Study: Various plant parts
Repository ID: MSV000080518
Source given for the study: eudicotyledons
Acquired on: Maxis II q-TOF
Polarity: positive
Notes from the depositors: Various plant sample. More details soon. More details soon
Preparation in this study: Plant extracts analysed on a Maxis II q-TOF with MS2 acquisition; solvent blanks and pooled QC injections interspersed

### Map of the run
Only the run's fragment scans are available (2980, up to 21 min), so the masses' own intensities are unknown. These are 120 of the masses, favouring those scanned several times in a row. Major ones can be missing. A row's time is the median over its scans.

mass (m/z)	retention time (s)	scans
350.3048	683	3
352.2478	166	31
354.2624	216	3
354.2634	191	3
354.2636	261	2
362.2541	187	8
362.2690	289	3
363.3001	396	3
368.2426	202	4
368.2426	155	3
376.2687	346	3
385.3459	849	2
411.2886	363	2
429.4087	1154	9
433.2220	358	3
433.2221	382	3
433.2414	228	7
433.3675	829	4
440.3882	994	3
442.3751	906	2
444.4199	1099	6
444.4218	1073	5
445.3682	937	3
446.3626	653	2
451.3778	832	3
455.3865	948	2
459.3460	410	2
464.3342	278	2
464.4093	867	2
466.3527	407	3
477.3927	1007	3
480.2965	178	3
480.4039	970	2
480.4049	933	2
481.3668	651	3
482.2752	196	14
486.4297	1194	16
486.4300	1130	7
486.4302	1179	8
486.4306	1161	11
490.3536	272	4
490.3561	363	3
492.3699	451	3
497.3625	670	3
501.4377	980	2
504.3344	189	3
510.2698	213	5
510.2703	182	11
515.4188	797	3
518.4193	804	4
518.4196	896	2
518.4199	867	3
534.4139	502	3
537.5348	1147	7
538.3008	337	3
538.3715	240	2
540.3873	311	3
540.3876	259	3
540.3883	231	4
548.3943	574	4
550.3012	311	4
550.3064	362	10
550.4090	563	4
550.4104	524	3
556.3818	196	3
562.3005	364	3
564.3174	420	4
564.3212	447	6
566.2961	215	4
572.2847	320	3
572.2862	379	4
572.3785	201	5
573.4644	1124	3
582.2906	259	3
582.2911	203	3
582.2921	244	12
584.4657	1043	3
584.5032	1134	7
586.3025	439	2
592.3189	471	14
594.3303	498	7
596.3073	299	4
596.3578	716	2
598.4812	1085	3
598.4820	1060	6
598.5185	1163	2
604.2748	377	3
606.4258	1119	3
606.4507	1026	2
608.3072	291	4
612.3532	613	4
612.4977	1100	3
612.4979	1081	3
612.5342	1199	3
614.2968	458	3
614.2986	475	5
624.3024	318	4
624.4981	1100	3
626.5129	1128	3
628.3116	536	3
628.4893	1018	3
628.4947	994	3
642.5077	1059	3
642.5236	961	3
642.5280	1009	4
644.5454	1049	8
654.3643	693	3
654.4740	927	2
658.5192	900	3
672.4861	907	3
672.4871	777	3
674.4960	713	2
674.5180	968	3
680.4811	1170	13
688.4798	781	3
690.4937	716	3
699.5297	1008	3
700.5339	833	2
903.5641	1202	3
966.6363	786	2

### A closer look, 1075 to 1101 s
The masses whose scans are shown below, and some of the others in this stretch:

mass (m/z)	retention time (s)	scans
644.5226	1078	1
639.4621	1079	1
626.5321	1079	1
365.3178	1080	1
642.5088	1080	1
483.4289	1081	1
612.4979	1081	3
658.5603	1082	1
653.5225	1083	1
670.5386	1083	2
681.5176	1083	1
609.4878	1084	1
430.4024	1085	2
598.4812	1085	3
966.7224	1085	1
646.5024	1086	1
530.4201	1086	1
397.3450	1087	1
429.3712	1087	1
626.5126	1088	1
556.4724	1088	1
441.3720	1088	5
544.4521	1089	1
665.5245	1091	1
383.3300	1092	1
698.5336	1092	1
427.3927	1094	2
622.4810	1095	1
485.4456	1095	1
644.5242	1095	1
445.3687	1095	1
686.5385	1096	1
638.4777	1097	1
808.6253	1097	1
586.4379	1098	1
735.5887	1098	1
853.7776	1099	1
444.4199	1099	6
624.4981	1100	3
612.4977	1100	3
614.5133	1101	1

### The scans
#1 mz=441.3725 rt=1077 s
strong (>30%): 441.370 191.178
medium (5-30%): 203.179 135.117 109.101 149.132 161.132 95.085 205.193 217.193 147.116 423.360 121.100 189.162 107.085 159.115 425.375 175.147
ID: Ion formula C30H49O2+; adduct and structure open. Likely class: Prenol lipids.
Annotated peaks:
95.085 = C7H11+
107.085 = C8H11+
109.101 = C8H13+
147.116 = C11H15+
159.115 = C12H15+
175.147 = C13H19+
205.193 = C15H25+
217.193 = C16H25+
423.360 = C30H47O+
441.370 = precursor

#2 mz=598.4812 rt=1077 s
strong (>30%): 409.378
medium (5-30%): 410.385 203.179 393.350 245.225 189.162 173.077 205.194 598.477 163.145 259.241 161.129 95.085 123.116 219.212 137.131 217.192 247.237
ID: Ion C38H64NO4+, likely [M+NH4]+ of C38H60O4; structure open. Likely class: Prenol lipids.
Annotated peaks:
95.085 = C7H11+
137.131 = C10H17+
205.194 = C15H25+
219.212 = C16H27+
245.225 = C18H29+
259.241 = C19H31+
393.350 = C29H45+
409.378 = C30H49+
598.477 = precursor

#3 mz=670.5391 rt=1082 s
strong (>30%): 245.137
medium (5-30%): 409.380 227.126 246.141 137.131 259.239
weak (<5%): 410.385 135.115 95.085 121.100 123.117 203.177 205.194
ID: Ranked ion formulas (unconfirmed): C42H72NO5+, score 0.62. Top candidate: [M+NH4]+ of C42H68O5. Under C42H72NO5+: fragment formulas: 409.380 C30H49+, 259.239 C19H31+, 245.137 C12H21O5+, 227.126 C12H19O4+, 137.131 C10H17+.

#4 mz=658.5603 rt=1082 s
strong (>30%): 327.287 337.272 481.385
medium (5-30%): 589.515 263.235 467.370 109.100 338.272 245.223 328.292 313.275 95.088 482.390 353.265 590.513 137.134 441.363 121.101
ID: Ion formula probably C38H76NO7+.
Annotated peaks:
109.100 = C8H13+
137.134 = C10H17+
263.235 = C18H31O+
313.275 = C19H37O3+
327.287 = C20H39O3+
337.272 = C21H37O3+
353.265 = C21H37O4+
590.513 = C37H68NO4+

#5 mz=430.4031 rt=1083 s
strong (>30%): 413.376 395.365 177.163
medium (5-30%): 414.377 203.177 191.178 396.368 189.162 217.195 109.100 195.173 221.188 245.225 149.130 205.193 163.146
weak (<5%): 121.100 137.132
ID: Ion C29H52NO+, likely [M+NH4]+ of C29H48O; structure open.
Annotated peaks:
109.100 = C8H13+
137.132 = C10H17+
177.163 = C13H21+
195.173 = C13H23O+
205.193 = C15H25+
217.195 = C16H25+
221.188 = C15H25O+
245.225 = C18H29+
395.365 = C29H47+
413.376 = C29H49O+

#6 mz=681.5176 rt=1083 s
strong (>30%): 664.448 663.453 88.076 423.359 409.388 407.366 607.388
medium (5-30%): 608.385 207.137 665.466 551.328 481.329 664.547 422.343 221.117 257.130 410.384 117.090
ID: Ion formula C42H69N2O5+; adduct and structure open. Another ion of the same compound would help confirm this. Some main peaks are unassigned, so the spectrum may be mixed.

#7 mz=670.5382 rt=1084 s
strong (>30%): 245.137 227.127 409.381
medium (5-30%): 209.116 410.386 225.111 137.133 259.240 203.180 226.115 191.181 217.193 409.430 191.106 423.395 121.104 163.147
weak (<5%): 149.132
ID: Ranked ion formulas (unconfirmed): C42H72NO5+, score 0.58. Top candidate: [M+NH4]+ of C42H68O5. Under C42H72NO5+: assigned product ions: 423.395 C31H51+, 409.381 C30H49+, 259.240 C19H31+, 245.137 C12H21O5+, 227.127 C12H19O4+, 225.111 C12H17O4+, 217.193 C16H25+, 209.116 C12H17O3+, 191.106 C12H15O2+, 137.133 C10H17+.

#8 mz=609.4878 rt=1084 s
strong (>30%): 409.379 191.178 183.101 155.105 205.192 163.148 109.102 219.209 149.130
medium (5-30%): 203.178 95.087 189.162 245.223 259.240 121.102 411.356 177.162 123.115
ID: Ion formula probably C40H65O4+.
Annotated peaks:
95.087 = C7H11+
109.102 = C8H13+
155.105 = C9H15O2+
177.162 = C13H21+
183.101 = C10H15O3+
219.209 = C16H27+
259.240 = C19H31+
409.379 = C30H49+

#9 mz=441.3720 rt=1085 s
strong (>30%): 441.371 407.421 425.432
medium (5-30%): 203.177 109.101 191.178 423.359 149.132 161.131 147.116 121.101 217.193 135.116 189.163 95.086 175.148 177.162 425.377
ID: Ion formula C30H49O2+; adduct and structure open. Likely class: Prenol lipids.
Annotated peaks:
95.086 = C7H11+
109.101 = C8H13+
147.116 = C11H15+
175.148 = C13H19+
177.162 = C13H21+
217.193 = C16H25+
423.359 = C30H47O+
441.371 = precursor

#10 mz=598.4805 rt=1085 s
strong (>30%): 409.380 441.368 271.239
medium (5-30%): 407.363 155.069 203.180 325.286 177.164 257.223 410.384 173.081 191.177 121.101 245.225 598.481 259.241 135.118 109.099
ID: Ion C38H64NO4+, likely [M+NH4]+ of C38H60O4; structure open.
Annotated peaks:
109.099 = C8H13+
155.069 = C8H11O3+
173.081 = C8H13O4+
177.164 = C13H21+
245.225 = C18H29+
257.223 = C19H29+
259.241 = C19H31+
271.239 = C20H31+
325.286 = C24H37+
407.363 = C30H47+
409.380 = C30H49+
441.368 = C30H49O2+
598.481 = precursor

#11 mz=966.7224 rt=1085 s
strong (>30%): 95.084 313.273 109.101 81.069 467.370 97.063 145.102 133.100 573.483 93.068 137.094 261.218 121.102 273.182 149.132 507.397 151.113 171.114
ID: Unknown.

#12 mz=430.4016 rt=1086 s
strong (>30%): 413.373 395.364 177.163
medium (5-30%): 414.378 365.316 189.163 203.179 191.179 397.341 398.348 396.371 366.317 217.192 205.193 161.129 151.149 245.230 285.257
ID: Ion C29H52NO+, likely [M+NH4]+ of C29H48O; structure open.
Annotated peaks:
151.149 = C11H19+
177.163 = C13H21+
205.193 = C15H25+
285.257 = C21H33+
395.364 = C29H47+
413.373 = C29H49O+

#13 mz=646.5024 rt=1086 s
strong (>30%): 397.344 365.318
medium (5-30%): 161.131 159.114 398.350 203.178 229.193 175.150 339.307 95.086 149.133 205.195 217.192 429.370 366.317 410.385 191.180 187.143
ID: Fragments with one fitting formula: 95.086 C7H11+.

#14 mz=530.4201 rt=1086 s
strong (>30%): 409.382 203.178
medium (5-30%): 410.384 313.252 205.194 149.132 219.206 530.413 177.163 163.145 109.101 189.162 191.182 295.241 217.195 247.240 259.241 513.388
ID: Ion C33H56NO4+, likely [M+NH4]+ of C33H52O4; structure open. Likely class: Prenol lipids.
Annotated peaks:
109.101 = C8H13+
177.163 = C13H21+
205.194 = C15H25+
217.195 = C16H25+
247.240 = C18H31+
259.241 = C19H31+
295.241 = C22H31+
313.252 = C22H33O+
409.382 = C30H49+
513.388 = C33H53O4+

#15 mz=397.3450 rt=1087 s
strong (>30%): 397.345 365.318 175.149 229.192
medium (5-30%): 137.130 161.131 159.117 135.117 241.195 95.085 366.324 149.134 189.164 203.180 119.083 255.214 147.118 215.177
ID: Ion formula C28H45O+; adduct and structure open. Likely class: Steroids and steroid derivatives.
Annotated peaks:
95.085 = C7H11+
147.118 = C11H15+
159.117 = C12H15+
175.149 = C13H19+
215.177 = C16H23+
229.192 = C17H25+
241.195 = C18H25+
365.318 = C27H41+
397.345 = precursor

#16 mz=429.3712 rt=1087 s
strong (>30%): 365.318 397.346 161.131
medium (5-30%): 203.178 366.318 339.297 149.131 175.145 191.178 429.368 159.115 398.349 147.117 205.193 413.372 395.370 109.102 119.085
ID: Ion formula probably C29H49O2+.
Annotated peaks:
109.102 = C8H13+
119.085 = C9H11+
147.117 = C11H15+
159.115 = C12H15+
205.193 = C15H25+
365.318 = C27H41+
397.346 = C28H45O+
429.368 = precursor

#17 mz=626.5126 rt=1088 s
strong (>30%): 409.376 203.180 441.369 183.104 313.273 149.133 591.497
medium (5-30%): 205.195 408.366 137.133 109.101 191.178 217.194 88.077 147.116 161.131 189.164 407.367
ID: Fragments with one fitting formula: 137.133 C10H17+.

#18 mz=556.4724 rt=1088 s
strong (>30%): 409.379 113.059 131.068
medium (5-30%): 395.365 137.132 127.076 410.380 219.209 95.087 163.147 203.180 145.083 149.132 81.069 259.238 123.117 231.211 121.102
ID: Ranked ion formulas (unconfirmed): C36H62NO3+, score 0.71. Top candidate: [M+H]+ of C36H61NO3. Under C36H62NO3+: assigned product ions: 409.379 C30H49+, 395.365 C29H47+, 231.211 C17H27+, 219.209 C16H27+, 137.132 C10H17+, 131.068 C6H11O3+, 127.076 C7H11O2+, 113.059 C6H9O2+, 95.087 C7H11+, 81.069 C6H9+.

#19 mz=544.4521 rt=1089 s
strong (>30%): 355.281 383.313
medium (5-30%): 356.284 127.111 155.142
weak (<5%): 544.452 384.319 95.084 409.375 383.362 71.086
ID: Ion C31H62NO6+, likely [M+NH4]+ of C31H58O6; structure open. A better scan would help confirm this.
Annotated peaks:
127.111 = C8H15O+
155.142 = C10H19O+
355.281 = C21H39O4+
383.313 = C23H43O4+
544.452 = precursor

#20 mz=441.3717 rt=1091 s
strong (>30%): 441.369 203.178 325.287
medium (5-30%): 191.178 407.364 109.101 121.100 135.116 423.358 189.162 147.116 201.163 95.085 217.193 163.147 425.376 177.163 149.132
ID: Ion formula C30H49O2+; adduct and structure open. Likely class: Prenol lipids.
Annotated peaks:
95.085 = C7H11+
109.101 = C8H13+
147.116 = C11H15+
177.163 = C13H21+
201.163 = C15H21+
217.193 = C16H25+
325.287 = C24H37+
423.358 = C30H47O+
441.369 = precursor

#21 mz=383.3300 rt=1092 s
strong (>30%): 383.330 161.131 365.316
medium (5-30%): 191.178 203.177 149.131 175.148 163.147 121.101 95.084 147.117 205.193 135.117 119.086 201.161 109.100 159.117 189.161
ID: Ion formula C27H43O+; adduct and structure open.
Annotated peaks:
95.084 = C7H11+
109.100 = C8H13+
119.086 = C9H11+
147.117 = C11H15+
159.117 = C12H15+
175.148 = C13H19+
201.161 = C15H21+
205.193 = C15H25+
365.316 = C27H41+
383.330 = precursor

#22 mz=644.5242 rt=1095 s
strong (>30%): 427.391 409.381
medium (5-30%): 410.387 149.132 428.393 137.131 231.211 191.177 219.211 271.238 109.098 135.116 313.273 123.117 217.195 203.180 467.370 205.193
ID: Ion C40H70NO5+, likely [M+NH4]+ of C40H66O5; structure open.
Annotated peaks:
137.131 = C10H17+
205.193 = C15H25+
217.195 = C16H25+
219.211 = C16H27+
231.211 = C17H27+
313.273 = C19H37O3+
409.381 = C30H49+
427.391 = C30H51O+
467.370 = C28H51O5+

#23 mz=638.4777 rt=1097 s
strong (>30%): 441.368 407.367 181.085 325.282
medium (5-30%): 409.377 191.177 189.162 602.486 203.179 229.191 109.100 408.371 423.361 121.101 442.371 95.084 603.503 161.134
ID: Ion C40H64NO5+, likely [M+NH4]+ of C40H60O5; structure open.
Annotated peaks:
95.084 = C7H11+
109.100 = C8H13+
181.085 = C10H13O3+
407.367 = C30H47+
423.361 = C30H47O+
441.368 = C30H49O2+

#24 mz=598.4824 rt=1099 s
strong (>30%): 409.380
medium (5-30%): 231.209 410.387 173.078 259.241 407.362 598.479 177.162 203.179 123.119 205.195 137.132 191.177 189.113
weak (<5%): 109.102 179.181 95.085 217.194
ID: Ion C38H64NO4+, likely [M+NH4]+ of C38H60O4; structure open. Likely class: Prenol lipids.
Annotated peaks:
95.085 = C7H11+
109.102 = C8H13+
137.132 = C10H17+
177.162 = C13H21+
179.181 = C13H23+
189.113 = C9H17O4+
205.195 = C15H25+
217.194 = C16H25+
231.209 = C17H27+
259.241 = C19H31+
407.362 = C30H47+
409.380 = C30H49+
598.479 = precursor

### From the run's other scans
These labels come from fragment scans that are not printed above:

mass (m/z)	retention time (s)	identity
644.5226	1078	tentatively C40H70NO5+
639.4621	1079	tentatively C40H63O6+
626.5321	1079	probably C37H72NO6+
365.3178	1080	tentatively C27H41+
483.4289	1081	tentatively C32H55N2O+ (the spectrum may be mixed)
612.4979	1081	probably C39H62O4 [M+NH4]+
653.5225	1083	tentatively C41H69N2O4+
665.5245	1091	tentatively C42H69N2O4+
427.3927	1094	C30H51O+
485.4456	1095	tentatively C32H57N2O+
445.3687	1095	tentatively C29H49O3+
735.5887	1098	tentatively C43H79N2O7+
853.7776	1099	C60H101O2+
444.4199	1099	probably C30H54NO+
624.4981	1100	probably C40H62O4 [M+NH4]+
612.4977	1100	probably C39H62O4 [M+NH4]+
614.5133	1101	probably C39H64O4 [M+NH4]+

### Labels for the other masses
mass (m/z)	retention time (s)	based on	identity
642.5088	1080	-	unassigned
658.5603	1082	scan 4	tentatively C38H76NO7+
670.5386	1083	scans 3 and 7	unassigned
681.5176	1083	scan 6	probably C42H69N2O5+ (the spectrum may be mixed)
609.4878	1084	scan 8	tentatively C40H65O4+
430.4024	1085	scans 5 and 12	probably C29H48O [M+NH4]+
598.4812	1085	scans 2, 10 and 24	probably C38H60O4 [M+NH4]+
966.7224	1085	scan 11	unassigned
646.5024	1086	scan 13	unassigned
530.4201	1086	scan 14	probably C33H52O4 [M+NH4]+
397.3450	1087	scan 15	C28H45O+
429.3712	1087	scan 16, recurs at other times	tentatively C29H49O2+ (perhaps background, or a peak's tail)
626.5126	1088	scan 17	unassigned
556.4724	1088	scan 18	unassigned
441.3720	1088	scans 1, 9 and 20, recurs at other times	C30H49O2+ (perhaps background, or a peak's tail)
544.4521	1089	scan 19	probably C31H58O6 [M+NH4]+
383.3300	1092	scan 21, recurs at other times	C27H43O+ (perhaps background, or a peak's tail)
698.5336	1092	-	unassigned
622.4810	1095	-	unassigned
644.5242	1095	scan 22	probably C40H66O5 [M+NH4]+
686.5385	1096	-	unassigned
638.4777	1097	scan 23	probably C40H60O5 [M+NH4]+
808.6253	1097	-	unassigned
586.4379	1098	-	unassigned